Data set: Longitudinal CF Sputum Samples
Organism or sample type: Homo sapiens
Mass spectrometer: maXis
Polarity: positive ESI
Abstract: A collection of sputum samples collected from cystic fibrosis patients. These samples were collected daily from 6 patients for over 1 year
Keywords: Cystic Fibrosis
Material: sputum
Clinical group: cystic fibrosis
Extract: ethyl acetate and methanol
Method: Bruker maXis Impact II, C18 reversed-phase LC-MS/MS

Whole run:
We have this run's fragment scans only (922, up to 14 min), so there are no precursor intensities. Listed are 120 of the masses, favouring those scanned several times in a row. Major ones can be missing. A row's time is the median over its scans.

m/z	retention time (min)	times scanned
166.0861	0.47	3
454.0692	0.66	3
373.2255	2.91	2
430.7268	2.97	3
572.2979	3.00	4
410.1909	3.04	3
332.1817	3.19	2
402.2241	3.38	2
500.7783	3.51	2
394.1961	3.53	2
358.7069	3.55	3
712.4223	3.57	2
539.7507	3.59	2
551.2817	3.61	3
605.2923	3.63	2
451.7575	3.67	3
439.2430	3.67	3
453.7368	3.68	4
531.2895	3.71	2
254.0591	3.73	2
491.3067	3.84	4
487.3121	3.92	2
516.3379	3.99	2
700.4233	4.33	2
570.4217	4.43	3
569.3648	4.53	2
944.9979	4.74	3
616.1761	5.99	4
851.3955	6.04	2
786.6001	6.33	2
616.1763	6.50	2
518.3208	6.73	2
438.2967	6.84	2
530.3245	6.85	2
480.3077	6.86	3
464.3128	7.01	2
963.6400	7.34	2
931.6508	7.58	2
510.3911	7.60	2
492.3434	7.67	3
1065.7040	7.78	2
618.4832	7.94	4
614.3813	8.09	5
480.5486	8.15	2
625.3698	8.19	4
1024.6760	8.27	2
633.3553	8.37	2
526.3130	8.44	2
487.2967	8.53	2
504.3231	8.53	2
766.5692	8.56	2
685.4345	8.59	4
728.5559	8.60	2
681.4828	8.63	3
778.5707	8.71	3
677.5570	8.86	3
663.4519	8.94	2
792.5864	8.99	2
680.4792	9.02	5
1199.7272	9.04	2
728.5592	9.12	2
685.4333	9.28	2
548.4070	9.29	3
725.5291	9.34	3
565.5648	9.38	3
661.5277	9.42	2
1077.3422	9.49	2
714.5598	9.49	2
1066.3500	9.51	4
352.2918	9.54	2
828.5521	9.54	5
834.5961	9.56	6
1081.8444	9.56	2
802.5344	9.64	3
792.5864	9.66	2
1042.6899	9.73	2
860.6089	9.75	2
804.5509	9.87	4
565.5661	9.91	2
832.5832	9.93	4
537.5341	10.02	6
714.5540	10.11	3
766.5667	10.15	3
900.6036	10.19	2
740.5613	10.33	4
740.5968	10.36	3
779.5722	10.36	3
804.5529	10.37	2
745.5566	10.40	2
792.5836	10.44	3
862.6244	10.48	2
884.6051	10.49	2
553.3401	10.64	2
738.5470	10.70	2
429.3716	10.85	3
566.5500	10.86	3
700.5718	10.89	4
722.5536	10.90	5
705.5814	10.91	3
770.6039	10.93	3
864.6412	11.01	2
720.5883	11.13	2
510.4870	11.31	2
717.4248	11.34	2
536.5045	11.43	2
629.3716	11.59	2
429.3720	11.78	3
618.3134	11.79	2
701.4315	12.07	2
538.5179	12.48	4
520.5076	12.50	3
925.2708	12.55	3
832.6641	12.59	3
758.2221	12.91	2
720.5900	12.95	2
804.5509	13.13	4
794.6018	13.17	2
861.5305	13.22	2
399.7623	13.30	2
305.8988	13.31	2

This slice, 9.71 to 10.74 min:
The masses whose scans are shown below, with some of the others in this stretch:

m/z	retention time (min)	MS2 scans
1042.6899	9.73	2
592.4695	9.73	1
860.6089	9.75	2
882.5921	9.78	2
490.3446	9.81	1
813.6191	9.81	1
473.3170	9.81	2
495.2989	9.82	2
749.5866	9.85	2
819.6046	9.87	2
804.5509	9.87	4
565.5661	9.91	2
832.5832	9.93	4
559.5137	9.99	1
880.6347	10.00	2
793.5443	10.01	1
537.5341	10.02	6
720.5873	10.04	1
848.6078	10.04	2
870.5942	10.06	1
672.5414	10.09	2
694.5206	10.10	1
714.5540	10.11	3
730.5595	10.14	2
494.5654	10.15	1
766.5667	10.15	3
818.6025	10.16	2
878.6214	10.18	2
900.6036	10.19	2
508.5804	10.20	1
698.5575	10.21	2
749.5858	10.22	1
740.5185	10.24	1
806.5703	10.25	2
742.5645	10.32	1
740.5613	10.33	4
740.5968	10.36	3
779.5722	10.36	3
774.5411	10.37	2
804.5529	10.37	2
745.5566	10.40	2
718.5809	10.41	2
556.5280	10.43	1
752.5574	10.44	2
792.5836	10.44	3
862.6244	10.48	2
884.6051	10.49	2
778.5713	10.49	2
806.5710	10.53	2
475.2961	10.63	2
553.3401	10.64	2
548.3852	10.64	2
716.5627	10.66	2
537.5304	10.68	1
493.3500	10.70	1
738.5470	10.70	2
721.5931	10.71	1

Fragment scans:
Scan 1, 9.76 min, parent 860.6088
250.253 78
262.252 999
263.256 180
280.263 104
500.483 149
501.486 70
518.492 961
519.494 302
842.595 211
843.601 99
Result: Likely formula C46H85NO13 ([M+H]+, ion C46H86NO13+). Likely class: Sphingolipids.
Peak formulas, by exact mass:
- 842.595 C46H84NO12+ loss of H2O
- 518.492 C34H64NO2+
- 500.483 C34H62NO+
- 280.263 C18H34NO+
- 262.252 C18H32N+
- 250.253 C17H32N+

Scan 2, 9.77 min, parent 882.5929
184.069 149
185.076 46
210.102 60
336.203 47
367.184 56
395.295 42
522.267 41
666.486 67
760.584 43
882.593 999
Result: Elutes with scan 1, and together they fit one molecule, C46H85NO13, as [M+H]+ there and [M+Na]+ here. The ion is then C46H85NNaO13+.
Peak formulas, by exact mass:
- 882.593 C46H85NNaO13+ (precursor)
- 666.486 C36H69NNaO8+
- 522.267 C25H41NNaO9+
- 395.295 C27H39O2+
- 336.203 C15H30NO7+

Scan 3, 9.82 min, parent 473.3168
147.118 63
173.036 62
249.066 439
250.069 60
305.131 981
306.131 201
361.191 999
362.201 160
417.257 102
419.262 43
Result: Likely formula C29H45O3P ([M+H]+, ion C29H46O3P+). Likely class: Benzene and substituted derivatives.
Peak formulas, by exact mass:
- 417.257 C25H38O3P+ loss of C4H8
- 361.191 C21H30O3P+
- 305.131 C17H22O3P+
- 249.066 C13H14O3P+
- 173.036 C7H10O3P+
Possible structures for C29H45O3P [M+H]+ (probability):
- 25% CC(C)(C)c1ccc(OP(C)(=O)Oc2ccc(C(C)(C)C)cc2C(C)(C)C)c(C(C)(C)C)c1
- 14% bis(2,4-ditert-butylphenyl) methyl phosphite, COP(Oc1ccc(C(C)(C)C)cc1C(C)(C)C)Oc1ccc(C(C)(C)C)cc1C(C)(C)C
- 11% Cc1cc(C(C)(C)C)c(OP(O)Oc2ccc(C(C)(C)C)cc2C(C)(C)C)c(C(C)(C)C)c1
- 50% something else

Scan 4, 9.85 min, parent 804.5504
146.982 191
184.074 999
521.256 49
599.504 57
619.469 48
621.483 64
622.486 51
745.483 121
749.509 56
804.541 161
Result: [M+H]+ of PC 38:7, C46H78NO8P.
Peak formulas, by exact mass:
- 749.509 C43H74O8P+ loss of C3H5N
- 745.483 C43H70O8P+ loss of C3H9N
- 599.504 C39H67O4+
- 146.982 C4H4O4P+

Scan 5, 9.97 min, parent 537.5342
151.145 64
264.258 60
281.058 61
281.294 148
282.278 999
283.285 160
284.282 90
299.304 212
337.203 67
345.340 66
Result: Tentatively N-[2-(hexadecanoylamino)ethyl]hexadecanamide, CCCCCCCCCCCCCCCC(=O)NCCNC(=O)CCCCCCCCCCCCCCC or a related isomer (C34H68N2O2, [M+H]+). Likely class: Fatty Acyls.
Peak formulas, by exact mass:
- 299.304 C18H39N2O+
- 282.278 C18H36NO+
- 281.294 C18H37N2+

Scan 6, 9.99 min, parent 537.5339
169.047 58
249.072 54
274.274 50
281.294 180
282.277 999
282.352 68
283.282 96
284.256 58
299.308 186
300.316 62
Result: Tentatively N-[2-(hexadecanoylamino)ethyl]hexadecanamide, CCCCCCCCCCCCCCCC(=O)NCCNC(=O)CCCCCCCCCCCCCCC or a related isomer (C34H68N2O2, [M+H]+). Likely class: Fatty Acyls. This scan alone may not settle the call.
Peak formulas, by exact mass:
- 299.308 C18H39N2O+
- 284.256 C17H34NO2+
- 282.277 C18H36NO+
- 281.294 C18H37N2+
- 274.274 C16H36NO2+

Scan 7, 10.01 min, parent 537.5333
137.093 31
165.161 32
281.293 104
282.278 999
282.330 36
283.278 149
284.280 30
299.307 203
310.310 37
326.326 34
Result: Tentatively N-[2-(hexadecanoylamino)ethyl]hexadecanamide, CCCCCCCCCCCCCCCC(=O)NCCNC(=O)CCCCCCCCCCCCCCC or a related isomer (C34H68N2O2, [M+H]+). Likely class: Fatty Acyls.
Peak formulas, by exact mass:
- 299.307 C18H39N2O+
- 282.278 C18H36NO+
- 281.293 C18H37N2+

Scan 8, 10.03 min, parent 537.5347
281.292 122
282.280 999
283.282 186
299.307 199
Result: Tentatively N-[2-(hexadecanoylamino)ethyl]hexadecanamide, CCCCCCCCCCCCCCCC(=O)NCCNC(=O)CCCCCCCCCCCCCCC or a related isomer (C34H68N2O2, [M+H]+). This scan alone may not settle the call.
Peak formulas, by exact mass:
- 299.307 C18H39N2O+
- 282.280 C18H36NO+

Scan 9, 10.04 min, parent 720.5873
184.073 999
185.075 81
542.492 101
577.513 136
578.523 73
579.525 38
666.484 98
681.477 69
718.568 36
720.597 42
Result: Lipid: PC O-32:0 (C40H82NO7P, [M+H]+).
Peak formulas, by exact mass:
- 720.597 C40H83NO7P+ (precursor)
- 578.523 C33H73NO4P+

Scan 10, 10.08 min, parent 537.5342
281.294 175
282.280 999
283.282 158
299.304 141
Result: Tentatively N-[2-(hexadecanoylamino)ethyl]hexadecanamide, CCCCCCCCCCCCCCCC(=O)NCCNC(=O)CCCCCCCCCCCCCCC or a related isomer (C34H68N2O2, [M+H]+). Likely class: Fatty Acyls.
Peak formulas, by exact mass:
- 299.304 C18H39N2O+
- 282.280 C18H36NO+
- 281.294 C18H37N2+

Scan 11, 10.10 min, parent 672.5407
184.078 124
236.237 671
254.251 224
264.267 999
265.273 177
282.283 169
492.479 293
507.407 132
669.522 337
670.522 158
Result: HexCer 32:1;O2, C38H73NO8, [M+H]+; hexosylceramide by its class-specific fragments.
Peak formulas, by exact mass:
- 492.479 C32H62NO2+
- 264.267 C18H34N+
- 236.237 C16H30N+

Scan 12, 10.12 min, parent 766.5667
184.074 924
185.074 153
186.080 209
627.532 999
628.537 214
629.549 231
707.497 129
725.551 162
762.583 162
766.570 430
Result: Best ion formula, uncertain: C44H81NO7P+. This scan alone may not settle the call.
Peak formulas, by exact mass:
- 766.570 C44H81NO7P+ (precursor)
- 725.551 C42H78O7P+ loss of C2H3N
- 707.497 C41H72O7P+ loss of C3H9N
- 629.549 C41H73O4+
- 627.532 C41H71O4+

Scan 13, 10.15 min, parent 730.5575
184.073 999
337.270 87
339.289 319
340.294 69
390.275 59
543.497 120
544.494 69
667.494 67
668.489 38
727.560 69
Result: Formula candidates: C44H76NO7+ 0.10.

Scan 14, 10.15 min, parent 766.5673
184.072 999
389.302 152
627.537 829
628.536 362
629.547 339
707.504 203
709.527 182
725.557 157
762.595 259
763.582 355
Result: Best ion formula, uncertain: C44H81NO7P+. This scan alone may not settle the call.
Peak formulas, by exact mass:
- 707.504 C41H72O7P+ loss of C3H9N
- 629.547 C41H73O4+
- 628.536 C37H75NO4P+
- 627.537 C41H71O4+
- 389.302 C25H41O3+

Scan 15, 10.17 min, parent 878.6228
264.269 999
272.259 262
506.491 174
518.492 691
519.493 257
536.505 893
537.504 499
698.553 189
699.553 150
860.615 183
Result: A weak lead: Hex2Cer 34:1;O3, C46H87NO14, [M+H]+.
Peak formulas, by exact mass:
- 860.615 C46H86NO13+ loss of H2O
- 699.553 C44H75O6+
- 698.553 C40H76NO8+
- 536.505 C34H66NO3+
- 518.492 C34H64NO2+
- 506.491 C33H64NO2+
- 272.259 C16H34NO2+
- 264.269 C18H34N+

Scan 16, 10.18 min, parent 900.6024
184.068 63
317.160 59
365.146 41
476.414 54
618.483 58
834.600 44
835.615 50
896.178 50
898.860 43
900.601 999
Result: Comes out with scan 15, and the two masses fit one molecule, C46H87NO14, as [M+H]+ there and [M+Na]+ here. So this ion is probably C46H87NNaO14+.
Peak formulas, by exact mass:
- 900.601 C46H87NNaO14+ (precursor)
- 835.615 C45H87O13+ loss of CNNaO
- 317.160 C15H25O7+

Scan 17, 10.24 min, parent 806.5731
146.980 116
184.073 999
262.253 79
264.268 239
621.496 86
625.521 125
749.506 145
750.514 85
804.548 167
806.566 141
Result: Likely the lipid PC 38:6 (C46H80NO8P, [M+H]+).
Peak formulas, by exact mass:
- 806.566 C46H81NO8P+ (precursor)
- 749.506 C43H74O8P+ loss of C3H7N
- 625.521 C41H69O4+
- 264.268 C18H34N+
- 262.253 C18H32N+

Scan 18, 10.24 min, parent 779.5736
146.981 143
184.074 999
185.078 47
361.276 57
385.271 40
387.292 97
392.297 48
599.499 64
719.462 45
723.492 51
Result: Best ion formula, uncertain: C45H81NO7P+.

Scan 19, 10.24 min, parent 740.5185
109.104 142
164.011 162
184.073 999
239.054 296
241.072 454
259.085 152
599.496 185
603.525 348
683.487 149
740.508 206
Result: Best ion formula, uncertain: C41H75NO8P+. Likely class: Glycerophospholipids.
Peak formulas, by exact mass:
- 164.011 C4H7NO4P+

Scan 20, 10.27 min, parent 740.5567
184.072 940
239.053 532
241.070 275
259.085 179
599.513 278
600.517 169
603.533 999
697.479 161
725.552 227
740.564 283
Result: Lipid: PC O-34:4 (C42H78NO7P, [M+H]+). Only the total of carbons and double bonds is known.
Peak formulas, by exact mass:
- 740.564 C42H79NO7P+ (precursor)
- 603.533 C39H71O4+
- 599.513 C36H72O4P+

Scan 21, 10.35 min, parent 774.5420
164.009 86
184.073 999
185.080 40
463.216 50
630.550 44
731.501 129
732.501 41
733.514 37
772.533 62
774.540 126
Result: Best ion formula, uncertain: C45H77NO7P+. This scan alone may not settle the call.
Peak formulas, by exact mass:
- 732.501 C42H71NO7P+ loss of C3H6
- 731.501 C43H72O7P+ loss of C2H5N
- 185.080 C9H13O4+
- 164.009 C4H7NO4P+

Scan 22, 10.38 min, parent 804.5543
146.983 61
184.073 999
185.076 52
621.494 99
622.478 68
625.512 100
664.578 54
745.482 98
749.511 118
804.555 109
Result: Likely formula C46H80NO9P ([M+H-H2O]+, ion C46H79NO8P+). Likely class: Glycerophospholipids.
Peak formulas, by exact mass:
- 804.555 C46H79NO8P+ (precursor)
- 749.511 C43H74O8P+ loss of C3H5N
- 745.482 C43H70O8P+ loss of C3H9N
- 146.983 C4H4O4P+

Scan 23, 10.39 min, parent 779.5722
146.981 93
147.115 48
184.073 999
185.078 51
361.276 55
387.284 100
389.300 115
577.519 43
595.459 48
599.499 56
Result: Best ion formula, uncertain: C45H81NO7P+. What was isolated is the M+1 isotope of that ion.

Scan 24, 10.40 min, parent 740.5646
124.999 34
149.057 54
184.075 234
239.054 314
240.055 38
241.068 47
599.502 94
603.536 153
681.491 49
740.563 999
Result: Best ion formula, uncertain: C42H79NO7P+. This scan alone may not settle the call.
Peak formulas, by exact mass:
- 740.563 C42H79NO7P+ (precursor)
- 603.536 C39H71O4+
- 599.502 C39H67O4+
- 124.999 C2H6O4P+

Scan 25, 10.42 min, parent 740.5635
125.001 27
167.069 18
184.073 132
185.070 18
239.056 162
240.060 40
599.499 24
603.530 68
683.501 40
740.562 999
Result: Best ion formula, uncertain: C42H79NO7P+. This scan alone may not settle the call.
Peak formulas, by exact mass:
- 740.562 C42H79NO7P+ (precursor)
- 683.501 C39H72O7P+ loss of C3H7N
- 167.069 C9H11O3+
- 125.001 C2H6O4P+

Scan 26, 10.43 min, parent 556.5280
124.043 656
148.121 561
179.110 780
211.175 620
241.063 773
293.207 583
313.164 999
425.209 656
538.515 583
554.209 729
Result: Best ion formula, uncertain: C34H70NO4+. Much of the strong signal is not assigned to this ion.

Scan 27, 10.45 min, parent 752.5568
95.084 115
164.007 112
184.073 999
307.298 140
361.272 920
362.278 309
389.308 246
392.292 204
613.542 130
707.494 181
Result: Ion formula C43H79NO7P+; adduct and structure open. Likely class: Glycerophospholipids.
Peak formulas, by exact mass:
- 707.494 C41H72O7P+ loss of C2H7N
- 361.272 C23H37O3+
- 307.298 C21H39O+
- 95.084 C7H11+

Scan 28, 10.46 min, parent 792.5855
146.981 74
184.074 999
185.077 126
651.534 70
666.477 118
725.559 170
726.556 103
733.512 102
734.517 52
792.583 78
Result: A weak lead: PC O-38:6, C46H82NO7P, [M+H]+.
Peak formulas, by exact mass:
- 792.583 C46H83NO7P+ (precursor)
- 734.517 C42H73NO7P+ loss of C4H10
- 733.512 C43H74O7P+ loss of C3H9N
- 726.556 C45H77NO4P+

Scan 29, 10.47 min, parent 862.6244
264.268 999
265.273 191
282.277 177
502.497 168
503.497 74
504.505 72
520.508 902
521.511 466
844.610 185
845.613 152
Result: C46H87NO13, seen as [M+H]+: Hex2Cer 18:1;O2/16:0. (dihexosylceramide).
Peak formulas, by exact mass:
- 520.508 C34H66NO2+
- 502.497 C34H64NO+
- 282.277 C18H36NO+
- 264.268 C18H34N+

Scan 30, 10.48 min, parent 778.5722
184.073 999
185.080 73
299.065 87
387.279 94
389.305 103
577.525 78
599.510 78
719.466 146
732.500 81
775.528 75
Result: Best ion formula, uncertain: C45H81NO7P+. Likely class: Glycerophospholipids.
Peak formulas, by exact mass:
- 389.305 C25H41O3+
- 299.065 C13H16O6P+
- 185.080 C9H13O4+

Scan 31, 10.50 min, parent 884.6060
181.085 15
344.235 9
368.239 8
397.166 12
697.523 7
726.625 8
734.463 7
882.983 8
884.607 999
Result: Appears at about the same time as scan 29, and the two masses fit one molecule, C46H87NO13, as [M+H]+ there and [M+Na]+ here. A weak lead: Hex2Cer 34:1;O2, C46H87NO13, [M+Na]+. This ion alone may not settle the call.
Peak formulas, by exact mass:
- 884.607 C46H87NNaO13+ (precursor)
- 181.085 C10H13O3+

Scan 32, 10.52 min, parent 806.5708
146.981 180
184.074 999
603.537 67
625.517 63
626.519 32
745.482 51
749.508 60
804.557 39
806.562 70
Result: Likely formula C46H80NO8P ([M+H]+, ion C46H81NO8P+). Likely class: Glycerophospholipids.
Peak formulas, by exact mass:
- 749.508 C43H74O8P+ loss of C3H7N
- 603.537 C39H71O4+

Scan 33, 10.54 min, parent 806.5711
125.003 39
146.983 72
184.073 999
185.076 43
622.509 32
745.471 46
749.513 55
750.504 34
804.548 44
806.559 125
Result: Likely the lipid PC 38:6 (C46H80NO8P, [M+H]+).
Peak formulas, by exact mass:
- 806.559 C46H81NO8P+ (precursor)
- 749.513 C43H74O8P+ loss of C3H7N
- 146.983 C4H4O4P+

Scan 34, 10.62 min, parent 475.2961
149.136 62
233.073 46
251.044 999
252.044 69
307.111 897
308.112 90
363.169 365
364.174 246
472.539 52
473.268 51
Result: Likely formula C28H43O4P ([M+H]+, ion C28H44O4P+). Likely class: Organic phosphoric acids and derivatives.
Peak formulas, by exact mass:
- 363.169 C20H28O4P+
- 307.111 C16H20O4P+
- 251.044 C12H12O4P+

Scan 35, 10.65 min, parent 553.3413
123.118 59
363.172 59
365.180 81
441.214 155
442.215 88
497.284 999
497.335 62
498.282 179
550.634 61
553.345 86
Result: Best ion formula, uncertain: C32H51NaO4P+. This ion alone may not settle the call. Much of the strong signal is not assigned to this ion.

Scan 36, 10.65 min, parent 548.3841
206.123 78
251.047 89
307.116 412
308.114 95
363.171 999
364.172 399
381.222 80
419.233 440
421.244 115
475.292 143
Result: Likely formula C32H51O4P ([M+NH4]+, ion C32H55NO4P+). This scan alone may not settle the call.
Peak formulas, by exact mass:
- 475.292 C28H44O4P+ loss of C4H11N
- 419.233 C24H36O4P+
- 363.171 C20H28O4P+

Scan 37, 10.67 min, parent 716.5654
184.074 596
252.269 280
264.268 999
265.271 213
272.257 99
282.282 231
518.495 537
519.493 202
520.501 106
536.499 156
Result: [M+H]+ of C40H77NO9. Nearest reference: HexCer 34:1;O3; the fit is partial. Belongs to hexosylceramide.
Peak formulas, by exact mass:
- 536.499 C34H66NO3+
- 272.257 C16H34NO2+
- 264.268 C18H34N+
- 252.269 C17H34N+

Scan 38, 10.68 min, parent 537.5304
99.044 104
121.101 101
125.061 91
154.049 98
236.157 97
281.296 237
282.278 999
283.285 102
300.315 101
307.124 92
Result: Likely formula C34H68N2O2 ([M+H]+, ion C34H69N2O2+). This scan alone may not settle the call.
Peak formulas, by exact mass:
- 282.278 C18H36NO+
- 281.296 C18H37N2+
- 121.101 C9H13+
- 99.044 C5H7O2+
Possible structures for C34H68N2O2 [M+H]+ (probability):
- 45% N-[2-(hexadecanoylamino)ethyl]hexadecanamide, CCCCCCCCCCCCCCCC(=O)NCCNC(=O)CCCCCCCCCCCCCCC
- 55% something else

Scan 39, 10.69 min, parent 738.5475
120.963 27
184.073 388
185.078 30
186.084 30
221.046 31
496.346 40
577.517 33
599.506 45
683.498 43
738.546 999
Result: Comes out with scan 37, and together they fit one molecule, C40H77NO9, as [M+H]+ there and [M+Na]+ here. From this scan alone: Likely formula C42H76NO7P ([M+H]+, ion C42H77NO7P+). This scan alone may not settle the call.
Peak formulas, by exact mass:
- 738.546 C42H77NO7P+ (precursor)
- 683.498 C39H72O7P+ loss of C3H5N
- 599.506 C39H67O4+
- 577.517 C37H69O4+

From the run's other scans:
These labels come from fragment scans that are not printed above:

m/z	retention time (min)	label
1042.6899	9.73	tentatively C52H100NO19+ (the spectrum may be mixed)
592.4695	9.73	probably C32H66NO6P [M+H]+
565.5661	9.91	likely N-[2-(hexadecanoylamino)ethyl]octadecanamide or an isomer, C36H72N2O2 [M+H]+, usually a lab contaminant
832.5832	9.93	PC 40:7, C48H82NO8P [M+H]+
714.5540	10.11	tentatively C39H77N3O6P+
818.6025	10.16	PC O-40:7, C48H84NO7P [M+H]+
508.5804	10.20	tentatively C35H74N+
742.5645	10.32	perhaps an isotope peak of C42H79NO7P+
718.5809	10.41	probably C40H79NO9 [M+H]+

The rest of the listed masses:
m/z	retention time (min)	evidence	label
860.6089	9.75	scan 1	probably C46H85NO13 [M+H]+
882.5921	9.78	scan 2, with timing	probably [M+Na]+ of the molecule that gives 860.6089 (C46H85NO13)
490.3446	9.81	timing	probably [M+NH4]+ of the molecule that gives 473.3170 (C29H45O3P)
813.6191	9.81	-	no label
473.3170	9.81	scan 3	probably C29H45O3P [M+H]+
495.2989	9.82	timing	probably [M+Na]+ of the molecule that gives 473.3170 (C29H45O3P)
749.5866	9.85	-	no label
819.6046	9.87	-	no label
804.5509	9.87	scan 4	PC 38:7, C46H78NO8P [M+H]+
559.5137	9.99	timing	probably [M+Na]+ of the molecule that gives 537.5341 (tentatively N-[2-(hexadecanoylamino)ethyl]hexadecanamide or an isomer), usually a lab contaminant
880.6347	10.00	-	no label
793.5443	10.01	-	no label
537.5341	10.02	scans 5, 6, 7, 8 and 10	tentatively N-[2-(hexadecanoylamino)ethyl]hexadecanamide or an isomer, C34H68N2O2 [M+H]+, usually a lab contaminant
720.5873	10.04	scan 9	PC O-32:0, C40H82NO7P [M+H]+
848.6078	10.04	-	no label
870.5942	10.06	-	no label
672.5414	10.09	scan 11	HexCer 32:1;O2, C38H73NO8 [M+H]+
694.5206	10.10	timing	probably [M+Na]+ of the molecule that gives 672.5414 (HexCer 32:1;O2)
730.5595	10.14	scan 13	no label
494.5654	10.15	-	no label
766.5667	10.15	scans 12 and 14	tentatively C44H81NO7P+
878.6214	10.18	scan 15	tentatively Hex2Cer 34:1;O3, C46H87NO14 [M+H]+
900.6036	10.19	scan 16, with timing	probably [M+Na]+ of the molecule that gives 878.6214 (tentatively Hex2Cer 34:1;O3)
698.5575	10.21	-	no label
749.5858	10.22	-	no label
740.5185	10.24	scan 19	tentatively C41H75NO8P+
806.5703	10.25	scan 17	likely PC 38:6, C46H80NO8P [M+H]+
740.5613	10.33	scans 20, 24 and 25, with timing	PC O-34:4, C42H78NO7P [M+H]+, though it may just be [M+Na]+ of the molecule that gives 718.5809 (C40H79NO9)
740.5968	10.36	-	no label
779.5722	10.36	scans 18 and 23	perhaps an isotope peak of C45H81NO7P+
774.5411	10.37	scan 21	tentatively C45H77NO7P+
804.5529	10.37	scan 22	probably C46H80NO9P [M+H-H2O]+
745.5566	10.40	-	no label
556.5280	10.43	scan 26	tentatively C34H70NO4+ (the spectrum may be mixed)
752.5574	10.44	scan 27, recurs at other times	C43H79NO7P+ (perhaps background, or a peak's tail)
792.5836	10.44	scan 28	tentatively PC O-38:6, C46H82NO7P [M+H]+
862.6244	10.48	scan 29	putatively Hex2Cer 18:1;O2/16:0, C46H87NO13 [M+H]+
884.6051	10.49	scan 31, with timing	probably [M+Na]+ of the molecule that gives 862.6244 (putatively Hex2Cer 18:1;O2/16:0)
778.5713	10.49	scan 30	tentatively C45H81NO7P+
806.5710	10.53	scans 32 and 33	likely PC 38:6, C46H80NO8P [M+H]+
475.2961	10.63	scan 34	probably C28H43O4P [M+H]+
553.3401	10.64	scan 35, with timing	probably [M+Na]+ of the molecule that gives 548.3852 (C32H51O4P)
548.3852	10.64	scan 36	probably C32H51O4P [M+NH4]+
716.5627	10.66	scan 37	tentatively HexCer 34:1;O3 or an isomer, C40H77NO9 [M+H]+
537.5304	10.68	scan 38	probably C34H68N2O2 [M+H]+
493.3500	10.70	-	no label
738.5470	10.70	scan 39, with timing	probably C42H76NO7P [M+H]+, though it may just be [M+Na]+ of the molecule that gives 716.5627 (tentatively HexCer 34:1;O3 or an isomer)
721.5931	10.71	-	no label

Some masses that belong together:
- At 9.75 min, 2 masses probably come from one molecule, C46H85NO13: 860.6089 [M+H]+ and 882.5921 [M+Na]+.
- At 9.81 min, 3 masses probably come from one molecule, C29H45O3P: 473.3170 [M+H]+, 495.2989 [M+Na]+ and 490.3446 [M+NH4]+.
- At 10.02 min, 2 masses probably come from one molecule, tentatively N-[2-(hexadecanoylamino)ethyl]hexadecanamide or an isomer (C34H68N2O2), usually a lab contaminant: 537.5341 [M+H]+ and 559.5137 [M+Na]+.
- At 10.09 min, 2 masses probably come from one molecule, HexCer 32:1;O2 (C38H73NO8): 672.5414 [M+H]+ and 694.5206 [M+Na]+.
- At 10.18 min, 2 masses probably come from one molecule, tentatively Hex2Cer 34:1;O3 (C46H87NO14): 878.6214 [M+H]+ and 900.6036 [M+Na]+.
- At 10.48 min, 2 masses probably come from one molecule, putatively Hex2Cer 18:1;O2/16:0 (C46H87NO13): 862.6244 [M+H]+ and 884.6051 [M+Na]+.
- At 10.64 min, 2 masses probably come from one molecule, C32H51O4P: 548.3852 [M+NH4]+ and 553.3401 [M+Na]+.